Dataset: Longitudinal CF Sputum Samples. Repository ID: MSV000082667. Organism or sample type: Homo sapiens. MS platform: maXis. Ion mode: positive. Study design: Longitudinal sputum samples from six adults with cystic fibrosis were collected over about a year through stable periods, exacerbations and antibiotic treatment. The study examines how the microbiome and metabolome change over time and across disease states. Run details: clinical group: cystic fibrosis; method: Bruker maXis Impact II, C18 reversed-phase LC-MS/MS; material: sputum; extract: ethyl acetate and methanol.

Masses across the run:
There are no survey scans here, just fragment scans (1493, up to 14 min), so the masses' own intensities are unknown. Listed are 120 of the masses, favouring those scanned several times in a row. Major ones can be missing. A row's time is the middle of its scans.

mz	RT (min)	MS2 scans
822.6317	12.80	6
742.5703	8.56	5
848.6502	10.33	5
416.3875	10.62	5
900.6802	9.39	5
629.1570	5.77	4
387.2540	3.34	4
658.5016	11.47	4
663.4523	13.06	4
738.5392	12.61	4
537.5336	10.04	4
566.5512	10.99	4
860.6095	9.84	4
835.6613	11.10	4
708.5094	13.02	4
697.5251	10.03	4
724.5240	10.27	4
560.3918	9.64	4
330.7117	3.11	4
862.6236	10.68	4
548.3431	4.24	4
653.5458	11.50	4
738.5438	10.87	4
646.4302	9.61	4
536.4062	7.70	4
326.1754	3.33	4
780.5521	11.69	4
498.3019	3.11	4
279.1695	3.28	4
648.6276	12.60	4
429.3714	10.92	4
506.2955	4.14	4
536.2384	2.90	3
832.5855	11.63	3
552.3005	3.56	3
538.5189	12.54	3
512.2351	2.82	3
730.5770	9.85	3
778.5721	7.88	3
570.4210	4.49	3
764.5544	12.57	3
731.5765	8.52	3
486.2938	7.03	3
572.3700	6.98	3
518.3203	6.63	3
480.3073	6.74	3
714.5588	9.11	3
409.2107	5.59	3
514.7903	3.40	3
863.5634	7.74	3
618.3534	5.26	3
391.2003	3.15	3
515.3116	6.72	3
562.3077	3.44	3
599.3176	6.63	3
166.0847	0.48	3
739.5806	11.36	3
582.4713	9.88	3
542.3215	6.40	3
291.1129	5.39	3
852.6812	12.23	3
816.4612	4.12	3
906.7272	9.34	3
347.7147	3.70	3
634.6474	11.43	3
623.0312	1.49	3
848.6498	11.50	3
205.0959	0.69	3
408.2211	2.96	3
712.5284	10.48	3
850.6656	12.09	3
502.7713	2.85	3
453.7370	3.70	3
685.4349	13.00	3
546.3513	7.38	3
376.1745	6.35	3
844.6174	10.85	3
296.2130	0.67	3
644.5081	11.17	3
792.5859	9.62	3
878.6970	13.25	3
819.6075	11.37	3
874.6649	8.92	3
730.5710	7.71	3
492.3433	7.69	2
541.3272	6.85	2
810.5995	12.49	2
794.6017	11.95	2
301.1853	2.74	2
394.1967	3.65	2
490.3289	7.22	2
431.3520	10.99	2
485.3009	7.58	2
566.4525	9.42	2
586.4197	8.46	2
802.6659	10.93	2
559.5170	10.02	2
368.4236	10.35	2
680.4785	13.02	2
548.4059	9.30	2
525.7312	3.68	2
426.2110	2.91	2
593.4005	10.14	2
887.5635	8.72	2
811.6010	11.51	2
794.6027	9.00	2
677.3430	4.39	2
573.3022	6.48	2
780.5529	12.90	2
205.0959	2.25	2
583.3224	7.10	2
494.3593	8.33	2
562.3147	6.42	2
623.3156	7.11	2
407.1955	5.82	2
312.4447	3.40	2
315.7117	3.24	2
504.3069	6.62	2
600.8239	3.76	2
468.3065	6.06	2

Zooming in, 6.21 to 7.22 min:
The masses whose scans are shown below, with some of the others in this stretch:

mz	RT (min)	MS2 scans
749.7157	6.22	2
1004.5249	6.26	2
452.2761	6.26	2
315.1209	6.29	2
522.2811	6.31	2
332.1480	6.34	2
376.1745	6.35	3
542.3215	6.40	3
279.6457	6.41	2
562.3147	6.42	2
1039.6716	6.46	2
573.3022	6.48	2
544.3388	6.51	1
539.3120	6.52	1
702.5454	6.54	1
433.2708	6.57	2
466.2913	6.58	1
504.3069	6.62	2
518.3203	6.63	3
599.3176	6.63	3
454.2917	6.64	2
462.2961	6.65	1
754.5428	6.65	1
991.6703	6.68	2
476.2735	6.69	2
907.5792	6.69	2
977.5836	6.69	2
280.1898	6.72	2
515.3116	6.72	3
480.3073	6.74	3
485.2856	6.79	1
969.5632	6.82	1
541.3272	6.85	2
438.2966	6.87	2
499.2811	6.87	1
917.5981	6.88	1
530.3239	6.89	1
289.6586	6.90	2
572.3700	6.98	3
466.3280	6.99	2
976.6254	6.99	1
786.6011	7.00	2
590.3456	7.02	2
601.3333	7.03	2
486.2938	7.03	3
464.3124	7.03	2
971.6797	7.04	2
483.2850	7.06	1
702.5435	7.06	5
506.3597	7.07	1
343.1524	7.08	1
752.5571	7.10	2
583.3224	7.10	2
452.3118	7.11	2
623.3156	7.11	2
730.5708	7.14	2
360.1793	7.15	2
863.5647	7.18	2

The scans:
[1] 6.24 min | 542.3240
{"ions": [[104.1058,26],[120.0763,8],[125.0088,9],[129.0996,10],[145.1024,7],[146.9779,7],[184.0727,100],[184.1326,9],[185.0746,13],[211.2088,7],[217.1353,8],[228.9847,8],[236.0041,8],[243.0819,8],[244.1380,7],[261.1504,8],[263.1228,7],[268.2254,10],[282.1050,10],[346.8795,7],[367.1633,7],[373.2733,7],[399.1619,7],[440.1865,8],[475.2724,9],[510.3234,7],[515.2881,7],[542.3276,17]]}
Probably LPC 20:5, C28H48NO7P, as [M+H]+.
Peak assignments:
m/z 367.1633 C19H28O5P+
m/z 268.2254 C16H30NO2+
m/z 184.1326 C10H18NO2+
m/z 184.0727 C5H15NO4P+
m/z 104.1058 C5H14NO+

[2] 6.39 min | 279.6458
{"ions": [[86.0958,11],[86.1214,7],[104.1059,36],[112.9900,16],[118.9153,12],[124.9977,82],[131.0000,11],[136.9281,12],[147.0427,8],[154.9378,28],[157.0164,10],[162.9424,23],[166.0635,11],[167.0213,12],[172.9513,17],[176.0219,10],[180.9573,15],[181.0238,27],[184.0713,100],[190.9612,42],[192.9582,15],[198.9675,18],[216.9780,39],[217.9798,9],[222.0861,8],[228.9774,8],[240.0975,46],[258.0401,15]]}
No confident match or formula.

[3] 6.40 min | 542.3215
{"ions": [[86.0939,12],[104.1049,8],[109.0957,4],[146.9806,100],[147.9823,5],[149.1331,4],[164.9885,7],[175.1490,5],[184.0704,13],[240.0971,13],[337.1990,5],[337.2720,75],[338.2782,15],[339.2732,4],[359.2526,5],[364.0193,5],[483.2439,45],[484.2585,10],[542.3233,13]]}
C26H50NNaO7P+; most likely C26H50NO7P as [M+Na]+. No structure assigned. Class: Glycerophospholipids.
Peak assignments:
m/z 542.3233 precursor
m/z 483.2439 C23H41NaO7P+
m/z 337.2720 C21H37O3+
m/z 146.9806 C2H5NaO4P+

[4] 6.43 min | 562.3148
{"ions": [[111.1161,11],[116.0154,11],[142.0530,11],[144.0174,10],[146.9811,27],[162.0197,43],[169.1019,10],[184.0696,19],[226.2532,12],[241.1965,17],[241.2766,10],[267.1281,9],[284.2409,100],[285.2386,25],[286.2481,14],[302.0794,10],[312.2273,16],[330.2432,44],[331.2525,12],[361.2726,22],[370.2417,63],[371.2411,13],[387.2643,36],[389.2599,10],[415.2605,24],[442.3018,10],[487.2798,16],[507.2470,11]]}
Losses from the precursor: C2H5NO2 to 487.2798. Low-mass fragments fit 111.1161 C8H15+.

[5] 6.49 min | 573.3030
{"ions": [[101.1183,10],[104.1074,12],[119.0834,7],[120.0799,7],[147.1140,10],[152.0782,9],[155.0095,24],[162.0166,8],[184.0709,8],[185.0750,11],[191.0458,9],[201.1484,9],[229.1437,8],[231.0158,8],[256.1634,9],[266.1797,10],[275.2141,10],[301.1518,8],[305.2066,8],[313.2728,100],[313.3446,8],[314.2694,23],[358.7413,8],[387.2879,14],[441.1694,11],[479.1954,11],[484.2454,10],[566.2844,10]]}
Tentatively the lipid LPI 16:0 (C25H49O12P, [M+H]+). This scan alone may not settle the call.
Peak assignments:
m/z 313.3446 C21H45O+
m/z 313.2728 C19H37O3+
m/z 305.2066 C19H29O3+
m/z 301.1518 C15H26O4P+
m/z 191.0458 C7H12O4P+
m/z 155.0095 C3H8O5P+
m/z 119.0834 C9H11+

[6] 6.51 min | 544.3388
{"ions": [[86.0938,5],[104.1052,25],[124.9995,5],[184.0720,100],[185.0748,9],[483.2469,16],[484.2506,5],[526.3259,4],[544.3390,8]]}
Probably LPC 20:4, C28H50NO7P, as [M+H]+.
Peak assignments:
m/z 544.3390 precursor
m/z 526.3259 C28H49NO6P+
m/z 184.0720 C5H15NO4P+
m/z 124.9995 C2H6O4P+
m/z 104.1052 C5H14NO+

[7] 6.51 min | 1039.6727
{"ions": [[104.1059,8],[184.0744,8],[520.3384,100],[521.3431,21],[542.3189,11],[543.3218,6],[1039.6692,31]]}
Elutes with scan 3, and the two masses fit one molecule, C26H50NO7P, as [M+Na]+ there and [2M+H]+ here. The ion is then C52H101N2O14P2+.

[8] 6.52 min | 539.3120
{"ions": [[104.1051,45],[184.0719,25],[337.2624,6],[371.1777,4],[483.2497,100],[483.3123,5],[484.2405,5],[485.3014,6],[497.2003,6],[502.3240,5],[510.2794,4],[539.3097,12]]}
Losses from the precursor: C4H8 to 483.2497. Low-mass fragments fit 104.1051 C5H14NO+. Ranked ion formulas (unconfirmed): C28H47N2O6S+, score 0.12.

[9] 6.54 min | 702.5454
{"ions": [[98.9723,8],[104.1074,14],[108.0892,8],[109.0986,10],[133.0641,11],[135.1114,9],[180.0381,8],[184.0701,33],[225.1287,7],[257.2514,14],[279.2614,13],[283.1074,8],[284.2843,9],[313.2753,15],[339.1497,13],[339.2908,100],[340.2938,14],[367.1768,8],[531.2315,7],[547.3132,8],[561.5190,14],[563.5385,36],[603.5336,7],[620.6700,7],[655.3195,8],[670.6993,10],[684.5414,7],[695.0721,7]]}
Composition C39H77NO7P+; not identified further. Class: Glycerophospholipids. This scan alone may not settle the call.
Peak assignments:
m/z 603.5336 C39H71O4+
m/z 563.5385 C37H71O3+
m/z 561.5190 C37H69O3+
m/z 339.2908 C24H37N+•
m/z 313.2753 C22H35N+•
m/z 133.0641 C9H9O+

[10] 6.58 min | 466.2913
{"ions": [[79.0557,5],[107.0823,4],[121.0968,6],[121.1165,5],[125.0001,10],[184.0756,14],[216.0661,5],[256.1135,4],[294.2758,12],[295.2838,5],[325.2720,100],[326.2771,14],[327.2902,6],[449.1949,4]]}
Composition C22H45NO7P+; not identified further. Class: Glycerophospholipids. This scan alone may not settle the call.
Peak assignments:
m/z 325.2720 C20H37O3+
m/z 294.2758 C19H36NO+

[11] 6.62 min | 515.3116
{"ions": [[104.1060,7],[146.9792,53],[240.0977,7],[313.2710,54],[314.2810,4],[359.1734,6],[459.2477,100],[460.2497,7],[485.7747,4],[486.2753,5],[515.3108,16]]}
Losses from the precursor: C4H8 to 459.2477. Low-mass fragments fit 104.1060 C5H14NO+. Ranked ion formulas (unconfirmed): C26H47N2O6S+, score 0.08.

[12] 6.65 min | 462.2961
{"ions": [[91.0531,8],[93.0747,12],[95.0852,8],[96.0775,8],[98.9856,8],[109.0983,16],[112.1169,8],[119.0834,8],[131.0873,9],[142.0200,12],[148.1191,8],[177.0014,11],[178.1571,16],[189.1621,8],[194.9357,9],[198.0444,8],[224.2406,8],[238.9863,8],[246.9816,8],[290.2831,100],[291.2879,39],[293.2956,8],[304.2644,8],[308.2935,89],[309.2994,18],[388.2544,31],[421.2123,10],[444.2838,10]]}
Probably LPE O-18:3, C23H44NO6P, as [M+H]+.
Peak assignments:
m/z 444.2838 C23H43NO5P+
m/z 308.2935 C20H38NO+
m/z 290.2831 C20H36N+
m/z 189.1621 C14H21+
m/z 178.1571 C12H20N+
m/z 119.0834 C9H11+
m/z 95.0852 C7H11+
m/z 91.0531 C7H7+

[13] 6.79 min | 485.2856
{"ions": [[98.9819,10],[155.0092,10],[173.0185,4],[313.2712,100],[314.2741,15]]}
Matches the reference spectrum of LPG 16:0: C22H45O9P, ion [M+H]+. Branching and the place of the chain on the backbone are not determined. Belongs to lysophosphatidylglycerol.
Peak assignments:
m/z 313.2712 C19H37O3+
m/z 173.0185 C3H10O6P+
m/z 155.0092 C3H8O5P+

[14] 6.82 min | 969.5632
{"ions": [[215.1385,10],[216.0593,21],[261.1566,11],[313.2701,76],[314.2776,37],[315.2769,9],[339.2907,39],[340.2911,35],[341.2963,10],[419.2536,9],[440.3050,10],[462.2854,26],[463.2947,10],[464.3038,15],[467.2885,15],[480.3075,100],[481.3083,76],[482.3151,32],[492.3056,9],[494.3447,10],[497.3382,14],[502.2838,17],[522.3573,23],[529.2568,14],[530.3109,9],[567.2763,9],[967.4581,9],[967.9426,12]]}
Appears at about the same time as scan 13, and the two masses fit one molecule, C22H45O9P, as [M+H]+ there and [2M+H]+ here. Tentatively the lipid LPG 16:0 (C22H45O9P, [2M+H]+). This ion alone may not settle the call.
Peak assignments:
m/z 567.2763 C22H48O14P+
m/z 313.2701 C19H37O3+

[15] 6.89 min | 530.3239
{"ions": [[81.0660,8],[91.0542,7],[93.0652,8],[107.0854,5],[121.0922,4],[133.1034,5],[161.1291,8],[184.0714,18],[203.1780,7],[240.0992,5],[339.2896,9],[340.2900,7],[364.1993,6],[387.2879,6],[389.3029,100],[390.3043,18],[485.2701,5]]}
Composition C27H49NO7P+; not identified further. Class: Glycerophospholipids.
Peak assignments:
m/z 389.3029 C25H41O3+
m/z 387.2879 C25H39O3+
m/z 203.1780 C15H23+
m/z 184.0714 C5H15NO4P+
m/z 107.0854 C8H11+
m/z 91.0542 C7H7+

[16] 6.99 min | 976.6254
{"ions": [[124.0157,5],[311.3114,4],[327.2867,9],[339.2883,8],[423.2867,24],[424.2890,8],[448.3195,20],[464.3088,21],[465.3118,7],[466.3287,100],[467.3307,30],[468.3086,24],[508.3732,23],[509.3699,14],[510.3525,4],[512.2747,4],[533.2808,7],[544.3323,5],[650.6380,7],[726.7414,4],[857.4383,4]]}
Best ion formula, uncertain: C46H96N3O14P2+. This ion alone may not settle the call.
Peak assignments:
m/z 544.3323 C23H51N3O9P+
m/z 327.2867 C20H39O3+
m/z 124.0157 C2H7NO3P+

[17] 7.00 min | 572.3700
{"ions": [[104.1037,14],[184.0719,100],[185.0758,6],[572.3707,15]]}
LPC 22:4, C30H54NO7P, [M+H]+ (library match). Belongs to lysophosphatidylcholine.
Peak assignments:
m/z 572.3707 precursor
m/z 184.0719 C5H15NO4P+

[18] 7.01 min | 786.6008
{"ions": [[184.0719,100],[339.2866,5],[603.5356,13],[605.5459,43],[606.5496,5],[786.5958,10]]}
Level 3: PC 36:2 | C44H84NO8P | [M+H]+.
Peak assignments:
m/z 786.5958 precursor
m/z 605.5459 C39H73O4+
m/z 339.2866 C21H39O3+
m/z 184.0719 C5H15NO4P+

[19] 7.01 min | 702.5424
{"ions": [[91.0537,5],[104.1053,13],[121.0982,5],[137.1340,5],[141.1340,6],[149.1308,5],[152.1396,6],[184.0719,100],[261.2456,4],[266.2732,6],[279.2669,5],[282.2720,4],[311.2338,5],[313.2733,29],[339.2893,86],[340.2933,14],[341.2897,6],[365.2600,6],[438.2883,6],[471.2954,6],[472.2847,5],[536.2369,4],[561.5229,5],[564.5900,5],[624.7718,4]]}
Composition C39H77NO7P+; not identified further. Class: Glycerophospholipids.
Peak assignments:
m/z 561.5229 C37H69O3+
m/z 339.2893 C24H37N+•
m/z 279.2669 C19H35O+
m/z 184.0719 C5H15NO4P+
m/z 149.1308 C11H17+
m/z 104.1053 C5H14NO+
m/z 91.0537 C7H7+

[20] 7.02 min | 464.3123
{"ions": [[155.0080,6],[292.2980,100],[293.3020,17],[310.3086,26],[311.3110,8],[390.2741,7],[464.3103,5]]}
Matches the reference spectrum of LPE O-18:2: C23H46NO6P, ion [M+H]+. Class: ether lysophosphatidylethanolamine.
Peak assignments:
m/z 464.3103 precursor
m/z 390.2741 C20H41NO4P+
m/z 310.3086 C20H40NO+
m/z 292.2980 C20H38N+
m/z 155.0080 C3H8O5P+

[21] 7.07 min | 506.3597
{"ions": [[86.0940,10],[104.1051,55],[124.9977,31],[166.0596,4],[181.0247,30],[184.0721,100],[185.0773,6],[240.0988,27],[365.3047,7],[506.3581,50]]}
Composition C26H53NO6P+; not identified further. Class: Glycerophospholipids.
Peak assignments:
m/z 506.3581 precursor
m/z 365.3047 C23H41O3+
m/z 184.0721 C5H15NO4P+
m/z 181.0247 C5H10O5P+
m/z 124.9977 C2H6O4P+
m/z 104.1051 C5H14NO+

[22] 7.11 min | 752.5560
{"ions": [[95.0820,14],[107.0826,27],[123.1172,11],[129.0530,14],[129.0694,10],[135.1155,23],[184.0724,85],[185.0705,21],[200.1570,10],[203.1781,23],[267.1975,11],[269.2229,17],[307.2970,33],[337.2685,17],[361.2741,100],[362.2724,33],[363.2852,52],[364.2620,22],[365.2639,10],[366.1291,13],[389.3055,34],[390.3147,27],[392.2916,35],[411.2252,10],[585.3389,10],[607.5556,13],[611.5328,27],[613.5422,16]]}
Composition C43H79NO7P+; not identified further. Class: Glycerophospholipids.
Peak assignments:
m/z 611.5328 C41H71O3+
m/z 411.2252 C22H36O5P+
m/z 390.3147 C28H40N+
m/z 389.3055 C28H39N+•
m/z 364.2620 C25H34NO+
m/z 363.2852 C23H39O3+
m/z 361.2741 C26H35N+•
m/z 337.2685 C21H37O3+
m/z 307.2970 C21H39O+
m/z 269.2229 C20H29+
m/z 267.1975 C19H25N+•
m/z 203.1781 C15H23+
m/z 184.0724 C5H15NO4P+
m/z 135.1155 C10H15+
m/z 129.0694 C10H9+
m/z 129.0530 C6H9O3+

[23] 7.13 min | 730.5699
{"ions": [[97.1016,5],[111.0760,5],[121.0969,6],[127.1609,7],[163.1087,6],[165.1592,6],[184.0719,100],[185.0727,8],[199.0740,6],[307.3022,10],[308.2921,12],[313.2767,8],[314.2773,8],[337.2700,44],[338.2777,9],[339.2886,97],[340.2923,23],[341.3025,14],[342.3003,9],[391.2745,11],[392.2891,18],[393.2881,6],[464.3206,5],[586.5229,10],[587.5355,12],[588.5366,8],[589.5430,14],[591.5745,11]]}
Composition C41H81NO7P+; not identified further. Class: Glycerophospholipids.
Peak assignments:
m/z 587.5355 C39H71O3+
m/z 341.3025 C21H41O3+
m/z 338.2777 C17H41NO3P+
m/z 337.2700 C21H37O3+
m/z 308.2921 C20H38NO+
m/z 199.0740 C13H11O2+
m/z 184.0719 C5H15NO4P+

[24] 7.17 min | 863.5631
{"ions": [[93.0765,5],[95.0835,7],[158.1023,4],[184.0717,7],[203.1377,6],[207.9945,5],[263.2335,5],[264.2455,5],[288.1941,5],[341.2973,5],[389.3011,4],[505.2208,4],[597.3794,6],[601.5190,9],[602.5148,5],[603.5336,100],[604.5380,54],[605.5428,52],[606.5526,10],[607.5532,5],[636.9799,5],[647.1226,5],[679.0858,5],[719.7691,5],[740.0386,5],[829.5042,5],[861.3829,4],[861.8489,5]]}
C45H84O13P+; most likely C45H83O13P as [M+H]+. No structure assigned. Class: Glycerophospholipids.
Peak assignments:
m/z 605.5428 C39H73O4+
m/z 604.5380 C39H72O4+•
m/z 603.5336 C39H71O4+
m/z 389.3011 C25H41O3+
m/z 263.2335 C18H31O+

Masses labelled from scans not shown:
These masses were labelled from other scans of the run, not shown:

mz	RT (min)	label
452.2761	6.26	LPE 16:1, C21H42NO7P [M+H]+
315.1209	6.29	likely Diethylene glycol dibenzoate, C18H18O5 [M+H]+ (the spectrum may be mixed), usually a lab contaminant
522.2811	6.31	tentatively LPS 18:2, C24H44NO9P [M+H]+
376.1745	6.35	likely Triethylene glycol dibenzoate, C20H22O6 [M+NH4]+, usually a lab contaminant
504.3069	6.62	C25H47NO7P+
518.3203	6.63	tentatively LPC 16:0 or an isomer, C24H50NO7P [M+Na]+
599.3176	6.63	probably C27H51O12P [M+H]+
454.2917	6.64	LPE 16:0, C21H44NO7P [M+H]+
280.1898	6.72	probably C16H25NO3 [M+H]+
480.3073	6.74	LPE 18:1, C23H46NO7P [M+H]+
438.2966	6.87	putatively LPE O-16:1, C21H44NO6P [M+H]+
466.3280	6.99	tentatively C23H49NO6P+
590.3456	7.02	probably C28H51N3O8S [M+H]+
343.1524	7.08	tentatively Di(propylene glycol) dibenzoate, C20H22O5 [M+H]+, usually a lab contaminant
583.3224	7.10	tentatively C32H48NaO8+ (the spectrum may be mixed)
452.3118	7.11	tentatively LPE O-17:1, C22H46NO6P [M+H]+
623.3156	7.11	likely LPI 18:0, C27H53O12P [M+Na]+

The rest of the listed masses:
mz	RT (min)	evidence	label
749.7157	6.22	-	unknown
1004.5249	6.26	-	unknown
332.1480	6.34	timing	probably [M+NH4]+ of the molecule that gives 315.1209 (likely Diethylene glycol dibenzoate), usually a lab contaminant
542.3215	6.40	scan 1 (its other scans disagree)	likely LPC 20:5, C28H48NO7P [M+H]+
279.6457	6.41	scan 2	unknown
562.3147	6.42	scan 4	unknown
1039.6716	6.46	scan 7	tentatively C52H101N2O14P2+ (the spectrum may be mixed)
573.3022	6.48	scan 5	tentatively LPI 16:0, C25H49O12P [M+H]+
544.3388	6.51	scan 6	likely LPC 20:4, C28H50NO7P [M+H]+
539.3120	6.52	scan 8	unknown
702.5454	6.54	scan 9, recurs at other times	probably C39H77NO7P+ (perhaps background, or a peak's tail)
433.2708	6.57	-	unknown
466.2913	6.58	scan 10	probably C22H45NO7P+
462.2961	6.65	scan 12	likely LPE O-18:3, C23H44NO6P [M+H]+
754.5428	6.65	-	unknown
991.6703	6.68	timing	probably [2M+H]+ of the molecule that gives 518.3203 (tentatively LPC 16:0 or an isomer)
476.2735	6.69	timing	probably [M+Na]+ of the molecule that gives 454.2917 (LPE 16:0)
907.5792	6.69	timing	probably [2M+H]+ of the molecule that gives 454.2917 (LPE 16:0)
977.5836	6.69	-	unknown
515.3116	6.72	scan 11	unknown
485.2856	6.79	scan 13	putatively LPG 16:0, C22H45O9P [M+H]+
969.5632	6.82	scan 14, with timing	probably [2M+H]+ of the molecule that gives 485.2856 (putatively LPG 16:0)
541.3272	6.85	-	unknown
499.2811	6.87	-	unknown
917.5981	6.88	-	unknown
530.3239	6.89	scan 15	C27H49NO7P+
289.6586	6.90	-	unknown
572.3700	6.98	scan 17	putatively LPC 22:4, C30H54NO7P [M+H]+
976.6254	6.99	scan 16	tentatively C46H96N3O14P2+
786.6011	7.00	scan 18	PC 36:2, C44H84NO8P [M+H]+
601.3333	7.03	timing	probably [M+H]+ of the molecule that gives 623.3156 (likely LPI 18:0)
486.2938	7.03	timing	probably [M+Na]+ of the molecule that gives 464.3124 (putatively LPE O-18:2)
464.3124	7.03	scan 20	putatively LPE O-18:2, C23H46NO6P [M+H]+
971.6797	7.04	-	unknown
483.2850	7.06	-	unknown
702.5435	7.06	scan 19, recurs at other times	C39H77NO7P+ (perhaps background, or a peak's tail)
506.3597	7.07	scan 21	C26H53NO6P+
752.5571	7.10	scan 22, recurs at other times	C43H79NO7P+ (perhaps background, or a peak's tail)
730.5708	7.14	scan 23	C41H81NO7P+
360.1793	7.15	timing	probably [M+NH4]+ of the molecule that gives 343.1524 (tentatively Di(propylene glycol) dibenzoate), usually a lab contaminant
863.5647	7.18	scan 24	probably C45H83O13P [M+H]+

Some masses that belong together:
- At 6.29 min, 2 masses probably come from one molecule, likely Diethylene glycol dibenzoate (C18H18O5), usually a lab contaminant: 315.1209 [M+H]+ and 332.1480 [M+NH4]+.
- At 6.63 min, 2 masses probably come from one molecule, tentatively LPC 16:0 or an isomer (C24H50NO7P): 518.3203 [M+Na]+ and 991.6703 [2M+H]+.
- At 6.64 min, 3 masses probably come from one molecule, LPE 16:0 (C21H44NO7P): 454.2917 [M+H]+, 476.2735 [M+Na]+ and 907.5792 [2M+H]+.
- At 6.79 min, 2 masses probably come from one molecule, putatively LPG 16:0 (C22H45O9P): 485.2856 [M+H]+ and 969.5632 [2M+H]+.
- At 7.03 min, 2 masses probably come from one molecule, putatively LPE O-18:2 (C23H46NO6P): 464.3124 [M+H]+ and 486.2938 [M+Na]+.
- At 7.08 min, 2 masses probably come from one molecule, tentatively Di(propylene glycol) dibenzoate (C20H22O5), usually a lab contaminant: 343.1524 [M+H]+ and 360.1793 [M+NH4]+.
- At 7.11 min, 2 masses probably come from one molecule, likely LPI 18:0 (C27H53O12P): 623.3156 [M+Na]+ and 601.3333 [M+H]+.